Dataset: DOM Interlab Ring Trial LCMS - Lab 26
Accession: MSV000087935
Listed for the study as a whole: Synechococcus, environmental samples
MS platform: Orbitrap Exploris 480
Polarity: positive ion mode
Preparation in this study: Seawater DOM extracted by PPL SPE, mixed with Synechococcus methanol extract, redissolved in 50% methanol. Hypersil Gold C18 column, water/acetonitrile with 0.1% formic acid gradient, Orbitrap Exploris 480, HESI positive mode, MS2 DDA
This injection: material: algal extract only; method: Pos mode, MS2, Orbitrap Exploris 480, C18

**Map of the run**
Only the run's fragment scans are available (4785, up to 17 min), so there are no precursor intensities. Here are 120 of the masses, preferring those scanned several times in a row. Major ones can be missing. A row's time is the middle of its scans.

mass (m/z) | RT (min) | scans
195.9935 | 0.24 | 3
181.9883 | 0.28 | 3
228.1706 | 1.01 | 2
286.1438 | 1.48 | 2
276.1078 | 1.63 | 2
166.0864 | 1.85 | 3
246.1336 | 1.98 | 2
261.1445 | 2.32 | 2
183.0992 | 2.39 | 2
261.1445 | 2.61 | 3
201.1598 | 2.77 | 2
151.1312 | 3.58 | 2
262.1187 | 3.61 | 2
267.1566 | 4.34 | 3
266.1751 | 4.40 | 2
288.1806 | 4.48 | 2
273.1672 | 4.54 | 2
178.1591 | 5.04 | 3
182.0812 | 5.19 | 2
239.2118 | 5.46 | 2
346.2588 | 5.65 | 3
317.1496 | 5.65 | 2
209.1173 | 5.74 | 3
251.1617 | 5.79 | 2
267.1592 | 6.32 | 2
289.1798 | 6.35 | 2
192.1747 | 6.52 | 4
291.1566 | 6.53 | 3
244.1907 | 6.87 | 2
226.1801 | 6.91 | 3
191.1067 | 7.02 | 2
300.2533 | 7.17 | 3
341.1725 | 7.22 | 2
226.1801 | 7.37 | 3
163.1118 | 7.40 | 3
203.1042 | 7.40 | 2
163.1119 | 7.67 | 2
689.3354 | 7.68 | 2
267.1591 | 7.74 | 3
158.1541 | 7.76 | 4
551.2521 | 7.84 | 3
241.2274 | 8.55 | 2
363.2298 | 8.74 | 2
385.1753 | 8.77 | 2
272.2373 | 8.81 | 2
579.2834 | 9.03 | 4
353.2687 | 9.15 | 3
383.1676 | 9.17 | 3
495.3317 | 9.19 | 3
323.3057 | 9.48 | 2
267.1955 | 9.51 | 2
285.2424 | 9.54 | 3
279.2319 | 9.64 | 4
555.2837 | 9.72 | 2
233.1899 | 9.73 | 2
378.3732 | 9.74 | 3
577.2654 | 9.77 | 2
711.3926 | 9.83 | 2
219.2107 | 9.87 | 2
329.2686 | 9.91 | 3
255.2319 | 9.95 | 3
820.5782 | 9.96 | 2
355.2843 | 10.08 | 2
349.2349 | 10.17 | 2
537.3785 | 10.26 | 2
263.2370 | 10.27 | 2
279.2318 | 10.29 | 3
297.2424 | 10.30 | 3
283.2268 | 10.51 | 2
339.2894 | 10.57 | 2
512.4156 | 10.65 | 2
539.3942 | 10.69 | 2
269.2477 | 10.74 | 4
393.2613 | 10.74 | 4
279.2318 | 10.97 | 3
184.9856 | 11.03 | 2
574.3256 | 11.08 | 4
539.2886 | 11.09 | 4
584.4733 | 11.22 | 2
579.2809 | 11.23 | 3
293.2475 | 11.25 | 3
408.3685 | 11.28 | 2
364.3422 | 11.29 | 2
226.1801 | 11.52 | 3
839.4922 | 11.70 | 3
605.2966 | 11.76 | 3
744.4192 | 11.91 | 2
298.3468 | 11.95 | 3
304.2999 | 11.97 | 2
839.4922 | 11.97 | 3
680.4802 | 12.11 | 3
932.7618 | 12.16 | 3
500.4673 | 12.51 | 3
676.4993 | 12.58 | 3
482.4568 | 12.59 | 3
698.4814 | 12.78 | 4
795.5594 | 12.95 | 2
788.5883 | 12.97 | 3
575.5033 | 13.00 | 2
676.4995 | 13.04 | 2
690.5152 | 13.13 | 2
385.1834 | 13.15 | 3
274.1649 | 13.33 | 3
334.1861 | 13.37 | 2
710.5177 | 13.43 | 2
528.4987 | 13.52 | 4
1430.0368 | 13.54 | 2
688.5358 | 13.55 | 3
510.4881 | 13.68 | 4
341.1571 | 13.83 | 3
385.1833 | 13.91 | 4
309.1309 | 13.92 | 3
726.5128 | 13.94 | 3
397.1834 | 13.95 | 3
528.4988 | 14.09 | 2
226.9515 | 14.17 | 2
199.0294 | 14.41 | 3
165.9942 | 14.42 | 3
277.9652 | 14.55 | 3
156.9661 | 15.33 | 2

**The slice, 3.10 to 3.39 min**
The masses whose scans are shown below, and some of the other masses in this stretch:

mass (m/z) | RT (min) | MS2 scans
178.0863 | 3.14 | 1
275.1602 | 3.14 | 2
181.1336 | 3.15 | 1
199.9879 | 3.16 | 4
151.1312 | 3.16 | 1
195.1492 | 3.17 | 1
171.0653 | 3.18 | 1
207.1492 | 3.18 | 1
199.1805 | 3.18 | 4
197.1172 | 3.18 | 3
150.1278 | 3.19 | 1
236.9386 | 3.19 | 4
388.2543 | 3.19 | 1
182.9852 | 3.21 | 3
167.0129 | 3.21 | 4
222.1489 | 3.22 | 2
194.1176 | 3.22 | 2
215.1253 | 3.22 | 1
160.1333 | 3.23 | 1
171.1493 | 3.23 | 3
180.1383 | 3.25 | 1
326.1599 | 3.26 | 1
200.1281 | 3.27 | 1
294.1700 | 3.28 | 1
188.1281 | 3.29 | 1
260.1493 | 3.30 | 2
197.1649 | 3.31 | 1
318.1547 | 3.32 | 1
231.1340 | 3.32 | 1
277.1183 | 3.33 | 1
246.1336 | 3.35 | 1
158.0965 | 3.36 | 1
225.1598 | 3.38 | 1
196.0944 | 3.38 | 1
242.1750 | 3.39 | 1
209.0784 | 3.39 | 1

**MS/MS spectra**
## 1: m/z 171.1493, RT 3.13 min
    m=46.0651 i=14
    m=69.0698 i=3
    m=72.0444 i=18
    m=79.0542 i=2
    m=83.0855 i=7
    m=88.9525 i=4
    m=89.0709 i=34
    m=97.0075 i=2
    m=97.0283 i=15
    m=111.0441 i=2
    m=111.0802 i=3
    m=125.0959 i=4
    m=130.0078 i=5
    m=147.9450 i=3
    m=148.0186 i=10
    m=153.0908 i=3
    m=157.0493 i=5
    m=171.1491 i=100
Likely formula C9H18N2O ([M+H]+, ion C9H19N2O+).
Possible structures for C9H18N2O [M+H]+ (probability):
  3-Cyclohexyl-1,1-dimethylurea, CN(C)C(=O)NC1CCCCC1 0.44
  something else 0.56
Assigned peaks:
  46.0651 C2H8N+
  69.0698 C5H9+
  72.0444 C3H6NO+
  79.0542 C6H7+
  83.0855 C6H11+
  89.0709 C3H9N2O+
  111.0802 C7H11O+
  125.0959 C8H13O+
  171.1491 C9H19N2O+ (precursor)

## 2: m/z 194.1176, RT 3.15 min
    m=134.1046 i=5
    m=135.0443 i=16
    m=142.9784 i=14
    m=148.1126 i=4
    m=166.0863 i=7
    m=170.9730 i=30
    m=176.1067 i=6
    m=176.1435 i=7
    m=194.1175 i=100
Likely formula C11H15NO2 ([M+H]+, ion C11H16NO2+).

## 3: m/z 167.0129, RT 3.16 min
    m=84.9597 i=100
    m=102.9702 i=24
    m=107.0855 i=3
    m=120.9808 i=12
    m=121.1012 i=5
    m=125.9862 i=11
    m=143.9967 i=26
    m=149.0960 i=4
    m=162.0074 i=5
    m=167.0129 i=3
Likely inorganic or metal-containing ion.

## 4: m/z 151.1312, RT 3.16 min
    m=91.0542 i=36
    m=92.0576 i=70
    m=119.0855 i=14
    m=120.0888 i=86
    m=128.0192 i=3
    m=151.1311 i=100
Ion formula C10H16N+; adduct and structure open. What was isolated is the M+1 isotope of that ion.

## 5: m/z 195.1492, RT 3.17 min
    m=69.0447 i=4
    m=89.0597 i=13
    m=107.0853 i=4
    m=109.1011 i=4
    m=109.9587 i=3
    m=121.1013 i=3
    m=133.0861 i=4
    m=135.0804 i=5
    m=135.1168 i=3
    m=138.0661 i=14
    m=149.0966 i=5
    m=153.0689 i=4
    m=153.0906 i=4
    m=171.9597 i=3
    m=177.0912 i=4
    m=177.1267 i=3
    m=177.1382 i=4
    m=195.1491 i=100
Ion formula probably C11H19N2O+.

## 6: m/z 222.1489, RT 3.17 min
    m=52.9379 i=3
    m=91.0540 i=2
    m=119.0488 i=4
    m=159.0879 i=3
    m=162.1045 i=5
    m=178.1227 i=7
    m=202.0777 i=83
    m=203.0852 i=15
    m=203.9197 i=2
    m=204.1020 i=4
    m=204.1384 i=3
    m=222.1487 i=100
Ion formula C13H20NO2+; adduct and structure open. A better scan would help confirm this.

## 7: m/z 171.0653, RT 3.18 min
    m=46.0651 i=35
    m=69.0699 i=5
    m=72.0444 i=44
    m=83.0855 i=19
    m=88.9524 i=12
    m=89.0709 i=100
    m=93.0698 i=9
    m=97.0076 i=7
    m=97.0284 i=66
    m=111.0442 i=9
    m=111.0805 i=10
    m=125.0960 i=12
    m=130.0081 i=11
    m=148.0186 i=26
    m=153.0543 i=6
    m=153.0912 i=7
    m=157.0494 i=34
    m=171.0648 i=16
Ion formula probably C8H11O4+.

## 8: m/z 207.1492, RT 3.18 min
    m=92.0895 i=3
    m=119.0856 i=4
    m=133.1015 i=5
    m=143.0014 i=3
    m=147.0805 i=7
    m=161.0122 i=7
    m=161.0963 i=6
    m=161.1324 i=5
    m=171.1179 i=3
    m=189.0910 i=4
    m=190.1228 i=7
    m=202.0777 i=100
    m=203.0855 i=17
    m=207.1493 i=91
Ion formula probably C12H19N2O+. This ion alone may not settle the call.

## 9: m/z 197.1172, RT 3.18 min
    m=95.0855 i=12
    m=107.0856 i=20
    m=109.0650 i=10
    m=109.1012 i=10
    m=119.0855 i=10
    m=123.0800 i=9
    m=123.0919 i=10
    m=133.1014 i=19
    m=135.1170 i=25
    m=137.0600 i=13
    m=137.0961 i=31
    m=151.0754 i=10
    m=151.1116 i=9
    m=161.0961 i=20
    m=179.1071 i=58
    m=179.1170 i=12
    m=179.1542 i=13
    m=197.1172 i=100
C11H16O3, [M+H]+: Loliolide or an isomer (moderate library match). CC1(C)CC(O)CC2(C)OC(=O)C=C12.
Assigned peaks:
  95.0855 C7H11+
  107.0856 C8H11+
  109.0650 C7H9O+
  109.1012 C8H13+
  119.0855 C9H11+
  123.0800 C8H11O+
  133.1014 C10H13+
  135.1170 C10H15+
  137.0600 C8H9O2+
  137.0961 C9H13O+
  151.0754 C9H11O2+
  151.1116 C10H15O+
  161.0961 C11H13O+
  179.1071 C11H15O2+
  197.1172 C11H17O3+ (precursor)

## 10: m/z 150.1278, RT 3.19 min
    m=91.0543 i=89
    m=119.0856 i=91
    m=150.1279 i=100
Ion formula C10H16N+; adduct and structure open. Class: Benzene and substituted derivatives.
Assigned peaks:
  91.0543 C7H7+
  119.0856 C9H11+
  150.1279 C10H16N+ (precursor)

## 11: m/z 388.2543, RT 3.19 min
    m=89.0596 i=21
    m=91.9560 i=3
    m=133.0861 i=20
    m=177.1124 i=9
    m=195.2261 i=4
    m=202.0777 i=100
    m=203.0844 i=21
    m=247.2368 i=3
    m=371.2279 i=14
Ion formula probably C16H38NO9+.

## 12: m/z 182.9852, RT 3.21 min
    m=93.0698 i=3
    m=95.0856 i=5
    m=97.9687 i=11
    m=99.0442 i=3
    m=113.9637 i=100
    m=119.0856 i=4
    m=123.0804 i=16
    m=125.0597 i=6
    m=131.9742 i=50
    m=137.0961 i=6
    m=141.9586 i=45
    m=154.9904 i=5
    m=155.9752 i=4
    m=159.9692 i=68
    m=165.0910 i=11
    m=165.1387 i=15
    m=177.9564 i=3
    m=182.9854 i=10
Likely inorganic or metal-containing ion. A better scan would help confirm this.

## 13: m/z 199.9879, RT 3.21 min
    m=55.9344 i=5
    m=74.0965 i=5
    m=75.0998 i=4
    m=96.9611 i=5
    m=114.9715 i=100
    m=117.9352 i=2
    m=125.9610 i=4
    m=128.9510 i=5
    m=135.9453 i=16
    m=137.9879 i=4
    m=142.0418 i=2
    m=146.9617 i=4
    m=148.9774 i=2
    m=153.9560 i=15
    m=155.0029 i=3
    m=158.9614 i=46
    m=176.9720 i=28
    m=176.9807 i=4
Likely inorganic or metal-containing ion.

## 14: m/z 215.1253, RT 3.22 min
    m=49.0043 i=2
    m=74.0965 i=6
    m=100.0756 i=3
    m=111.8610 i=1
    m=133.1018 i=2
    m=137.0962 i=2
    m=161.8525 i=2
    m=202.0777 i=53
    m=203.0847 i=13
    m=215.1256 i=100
Ion formula C9H20NaO4+; adduct and structure open. This ion alone may not settle the call.

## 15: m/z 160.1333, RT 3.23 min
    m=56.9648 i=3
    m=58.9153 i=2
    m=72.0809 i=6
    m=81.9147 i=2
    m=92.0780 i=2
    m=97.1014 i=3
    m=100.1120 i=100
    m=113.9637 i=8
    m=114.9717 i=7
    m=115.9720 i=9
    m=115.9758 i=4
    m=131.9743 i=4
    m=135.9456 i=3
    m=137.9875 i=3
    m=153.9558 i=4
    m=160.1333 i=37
Ion formula C8H18NO2+; adduct and structure open. Class: Carboxylic acids and derivatives.
Assigned peaks:
  72.0809 C4H10N+
  100.1120 C6H14N+
  160.1333 C8H18NO2+ (precursor)

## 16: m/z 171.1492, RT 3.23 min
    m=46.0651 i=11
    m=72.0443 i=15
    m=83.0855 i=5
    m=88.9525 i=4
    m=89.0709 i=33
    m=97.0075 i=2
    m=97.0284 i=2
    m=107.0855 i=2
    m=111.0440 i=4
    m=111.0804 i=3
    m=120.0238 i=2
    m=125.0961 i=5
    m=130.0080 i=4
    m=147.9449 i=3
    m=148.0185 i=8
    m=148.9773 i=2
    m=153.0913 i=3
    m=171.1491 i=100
Likely formula C9H18N2O ([M+H]+, ion C9H19N2O+).
Possible structures for C9H18N2O [M+H]+ (probability):
  3-Cyclohexyl-1,1-dimethylurea, CN(C)C(=O)NC1CCCCC1 0.44
  something else 0.56
Assigned peaks:
  46.0651 C2H8N+
  72.0443 C3H6NO+
  83.0855 C6H11+
  89.0709 C3H9N2O+
  107.0855 C8H11+
  111.0804 C7H11O+
  125.0961 C8H13O+
  171.1491 C9H19N2O+ (precursor)

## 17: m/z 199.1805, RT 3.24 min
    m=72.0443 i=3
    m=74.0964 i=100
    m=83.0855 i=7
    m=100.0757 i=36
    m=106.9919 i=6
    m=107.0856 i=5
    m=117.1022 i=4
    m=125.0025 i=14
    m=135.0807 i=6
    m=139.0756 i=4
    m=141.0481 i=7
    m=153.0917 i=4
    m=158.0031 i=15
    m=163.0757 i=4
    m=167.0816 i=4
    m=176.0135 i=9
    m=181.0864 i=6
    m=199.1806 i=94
Likely formula C11H22N2O ([M+H]+, ion C11H23N2O+).
Possible structures for C11H22N2O [M+H]+ (probability):
  3-cyclohexyl-1,1-diethylurea, CCN(CC)C(=O)NC1CCCCC1 0.46
  something else 0.54
Assigned peaks:
  74.0964 C4H12N+
  83.0855 C6H11+
  100.0757 C5H10NO+
  107.0856 C8H11+
  117.1022 C5H13N2O+
  199.1806 C11H23N2O+ (precursor)

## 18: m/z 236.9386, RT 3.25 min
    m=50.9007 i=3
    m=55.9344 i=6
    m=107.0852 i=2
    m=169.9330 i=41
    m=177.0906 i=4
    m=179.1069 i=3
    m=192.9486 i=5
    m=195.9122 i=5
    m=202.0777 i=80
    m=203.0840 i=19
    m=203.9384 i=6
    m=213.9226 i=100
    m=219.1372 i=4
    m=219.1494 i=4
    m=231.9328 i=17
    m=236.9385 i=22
Likely inorganic or metal-containing ion.

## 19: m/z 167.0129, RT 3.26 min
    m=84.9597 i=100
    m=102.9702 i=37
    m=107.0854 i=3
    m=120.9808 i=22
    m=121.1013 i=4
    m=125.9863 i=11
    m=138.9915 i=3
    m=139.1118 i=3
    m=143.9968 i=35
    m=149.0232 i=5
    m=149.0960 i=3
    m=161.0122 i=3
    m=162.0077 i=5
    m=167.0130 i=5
Likely inorganic or metal-containing ion.

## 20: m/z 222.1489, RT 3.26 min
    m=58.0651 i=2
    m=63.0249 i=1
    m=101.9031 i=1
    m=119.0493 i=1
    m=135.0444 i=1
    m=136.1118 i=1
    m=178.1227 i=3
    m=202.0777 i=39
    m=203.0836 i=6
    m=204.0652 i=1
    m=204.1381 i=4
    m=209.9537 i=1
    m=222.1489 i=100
Ion formula C13H20NO2+; adduct and structure open. A better scan would help confirm this.

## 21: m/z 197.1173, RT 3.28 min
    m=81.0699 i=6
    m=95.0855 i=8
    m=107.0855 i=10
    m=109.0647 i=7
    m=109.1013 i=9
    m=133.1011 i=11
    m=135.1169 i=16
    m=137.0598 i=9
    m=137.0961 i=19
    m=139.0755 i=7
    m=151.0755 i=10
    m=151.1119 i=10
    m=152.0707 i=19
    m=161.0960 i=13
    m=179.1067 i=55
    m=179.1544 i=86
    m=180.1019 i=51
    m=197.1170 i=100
Ion formula C11H17O3+; adduct and structure open.
Assigned peaks:
  81.0699 C6H9+
  95.0855 C7H11+
  107.0855 C8H11+
  109.0647 C7H9O+
  109.1013 C8H13+
  133.1011 C10H13+
  135.1169 C10H15+
  137.0598 C8H9O2+
  137.0961 C9H13O+
  139.0755 C8H11O2+
  151.0755 C9H11O2+
  151.1119 C10H15O+
  161.0960 C11H13O+
  179.1067 C11H15O2+
  197.1170 C11H17O3+ (precursor)

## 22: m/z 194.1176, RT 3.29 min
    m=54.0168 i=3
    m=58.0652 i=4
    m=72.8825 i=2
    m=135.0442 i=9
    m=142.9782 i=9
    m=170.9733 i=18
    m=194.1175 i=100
Likely formula C11H15NO2 ([M+H]+, ion C11H16NO2+).

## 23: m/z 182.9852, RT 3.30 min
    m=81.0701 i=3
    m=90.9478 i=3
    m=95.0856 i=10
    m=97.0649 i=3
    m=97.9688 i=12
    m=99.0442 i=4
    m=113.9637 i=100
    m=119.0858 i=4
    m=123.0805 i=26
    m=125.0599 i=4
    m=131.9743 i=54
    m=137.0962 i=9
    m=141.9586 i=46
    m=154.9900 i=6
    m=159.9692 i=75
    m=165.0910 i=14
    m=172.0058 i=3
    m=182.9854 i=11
Likely inorganic or metal-containing ion. A better scan would help confirm this.

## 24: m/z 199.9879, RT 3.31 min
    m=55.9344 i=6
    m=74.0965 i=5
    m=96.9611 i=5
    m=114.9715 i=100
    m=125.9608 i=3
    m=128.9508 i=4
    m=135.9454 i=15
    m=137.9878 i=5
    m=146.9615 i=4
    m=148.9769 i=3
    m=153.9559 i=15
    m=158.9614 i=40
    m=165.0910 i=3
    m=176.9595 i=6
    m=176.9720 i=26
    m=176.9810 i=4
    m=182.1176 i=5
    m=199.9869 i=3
Likely inorganic or metal-containing ion.

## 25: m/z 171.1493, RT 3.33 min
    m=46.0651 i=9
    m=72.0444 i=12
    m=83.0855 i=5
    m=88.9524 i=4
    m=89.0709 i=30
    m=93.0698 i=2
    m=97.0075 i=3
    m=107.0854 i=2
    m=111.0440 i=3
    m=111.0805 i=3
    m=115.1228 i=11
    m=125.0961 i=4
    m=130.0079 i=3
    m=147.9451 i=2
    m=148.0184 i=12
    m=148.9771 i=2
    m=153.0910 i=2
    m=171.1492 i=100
Likely formula C9H18N2O ([M+H]+, ion C9H19N2O+).
Assigned peaks:
  46.0651 C2H8N+
  72.0444 C3H6NO+
  83.0855 C6H11+
  89.0709 C3H9N2O+
  93.0698 C7H9+
  107.0854 C8H11+
  111.0805 C7H11O+
  115.1228 C6H15N2+
  125.0961 C8H13O+
  171.1492 C9H19N2O+ (precursor)

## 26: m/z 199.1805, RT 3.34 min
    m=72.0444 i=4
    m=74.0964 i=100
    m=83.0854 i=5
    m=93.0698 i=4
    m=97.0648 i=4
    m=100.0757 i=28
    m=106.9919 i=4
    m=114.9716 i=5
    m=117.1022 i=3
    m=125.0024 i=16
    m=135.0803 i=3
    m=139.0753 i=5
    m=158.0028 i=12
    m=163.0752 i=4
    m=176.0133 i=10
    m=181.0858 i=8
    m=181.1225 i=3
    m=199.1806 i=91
Tentatively 3-cyclohexyl-1,1-diethylurea, CCN(CC)C(=O)NC1CCCCC1 or a related isomer (C11H22N2O, [M+H]+).
Possible structures for C11H22N2O [M+H]+ (probability):
  3-cyclohexyl-1,1-diethylurea, CCN(CC)C(=O)NC1CCCCC1 0.47
  something else 0.53
Assigned peaks:
  72.0444 C3H6NO+
  74.0964 C4H12N+
  83.0854 C6H11+
  93.0698 C7H9+
  100.0757 C5H10NO+
  199.1806 C11H23N2O+ (precursor)

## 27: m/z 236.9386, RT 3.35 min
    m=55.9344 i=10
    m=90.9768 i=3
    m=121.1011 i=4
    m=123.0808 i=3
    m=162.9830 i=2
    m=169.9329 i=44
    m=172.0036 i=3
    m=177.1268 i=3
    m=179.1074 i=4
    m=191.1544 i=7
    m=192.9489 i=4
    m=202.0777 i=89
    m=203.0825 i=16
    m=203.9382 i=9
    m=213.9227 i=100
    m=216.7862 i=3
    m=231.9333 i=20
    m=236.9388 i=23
Likely inorganic or metal-containing ion.

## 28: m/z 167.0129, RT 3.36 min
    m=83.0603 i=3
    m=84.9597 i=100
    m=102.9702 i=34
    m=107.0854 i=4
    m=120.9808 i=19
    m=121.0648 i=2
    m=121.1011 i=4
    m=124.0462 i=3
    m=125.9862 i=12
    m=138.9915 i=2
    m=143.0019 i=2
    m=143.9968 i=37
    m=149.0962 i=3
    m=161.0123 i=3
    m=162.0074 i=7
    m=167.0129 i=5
Likely inorganic or metal-containing ion.

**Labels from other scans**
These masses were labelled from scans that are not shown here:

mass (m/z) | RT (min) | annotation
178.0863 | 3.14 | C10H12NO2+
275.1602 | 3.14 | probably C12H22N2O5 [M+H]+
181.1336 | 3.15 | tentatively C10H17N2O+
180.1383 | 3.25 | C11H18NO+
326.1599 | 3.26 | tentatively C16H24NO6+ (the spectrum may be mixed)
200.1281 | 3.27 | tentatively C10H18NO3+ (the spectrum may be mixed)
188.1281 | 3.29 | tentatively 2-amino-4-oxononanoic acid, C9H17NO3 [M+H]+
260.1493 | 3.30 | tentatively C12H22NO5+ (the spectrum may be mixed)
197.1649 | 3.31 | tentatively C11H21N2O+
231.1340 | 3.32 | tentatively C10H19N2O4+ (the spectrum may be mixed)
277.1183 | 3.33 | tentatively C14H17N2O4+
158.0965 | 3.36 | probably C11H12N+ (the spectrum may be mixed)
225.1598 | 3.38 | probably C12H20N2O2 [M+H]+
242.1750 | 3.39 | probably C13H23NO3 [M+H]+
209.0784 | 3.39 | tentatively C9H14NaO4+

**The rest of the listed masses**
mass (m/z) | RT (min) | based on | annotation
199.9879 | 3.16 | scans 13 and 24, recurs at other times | probably an inorganic or metal-containing ion (perhaps background, or a peak's tail)
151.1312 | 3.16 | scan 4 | perhaps an isotope peak of C10H16N+
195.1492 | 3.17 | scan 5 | tentatively C11H19N2O+
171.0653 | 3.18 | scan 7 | tentatively C8H11O4+
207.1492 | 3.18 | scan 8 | tentatively C12H19N2O+
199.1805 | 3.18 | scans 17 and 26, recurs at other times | tentatively 3-cyclohexyl-1,1-diethylurea or an isomer, C11H22N2O [M+H]+ (perhaps background, or a peak's tail)
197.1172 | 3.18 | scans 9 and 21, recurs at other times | tentatively Loliolide or an isomer, C11H16O3 [M+H]+ (perhaps background, or a peak's tail)
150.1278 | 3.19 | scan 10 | C10H16N+
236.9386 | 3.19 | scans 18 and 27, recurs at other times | probably an inorganic or metal-containing ion (perhaps background, or a peak's tail)
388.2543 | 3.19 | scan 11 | tentatively C16H38NO9+
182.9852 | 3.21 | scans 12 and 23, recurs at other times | probably an inorganic or metal-containing ion (perhaps background, or a peak's tail)
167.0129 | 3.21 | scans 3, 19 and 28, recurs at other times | probably an inorganic or metal-containing ion (perhaps background, or a peak's tail)
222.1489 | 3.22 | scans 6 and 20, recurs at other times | probably C13H20NO2+ (perhaps background, or a peak's tail)
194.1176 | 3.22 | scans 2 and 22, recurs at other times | probably C11H15NO2 [M+H]+ (perhaps background, or a peak's tail)
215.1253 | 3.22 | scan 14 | probably C9H20NaO4+
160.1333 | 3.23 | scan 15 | C8H18NO2+
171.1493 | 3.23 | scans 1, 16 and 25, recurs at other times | probably C9H18N2O [M+H]+ (perhaps background, or a peak's tail)
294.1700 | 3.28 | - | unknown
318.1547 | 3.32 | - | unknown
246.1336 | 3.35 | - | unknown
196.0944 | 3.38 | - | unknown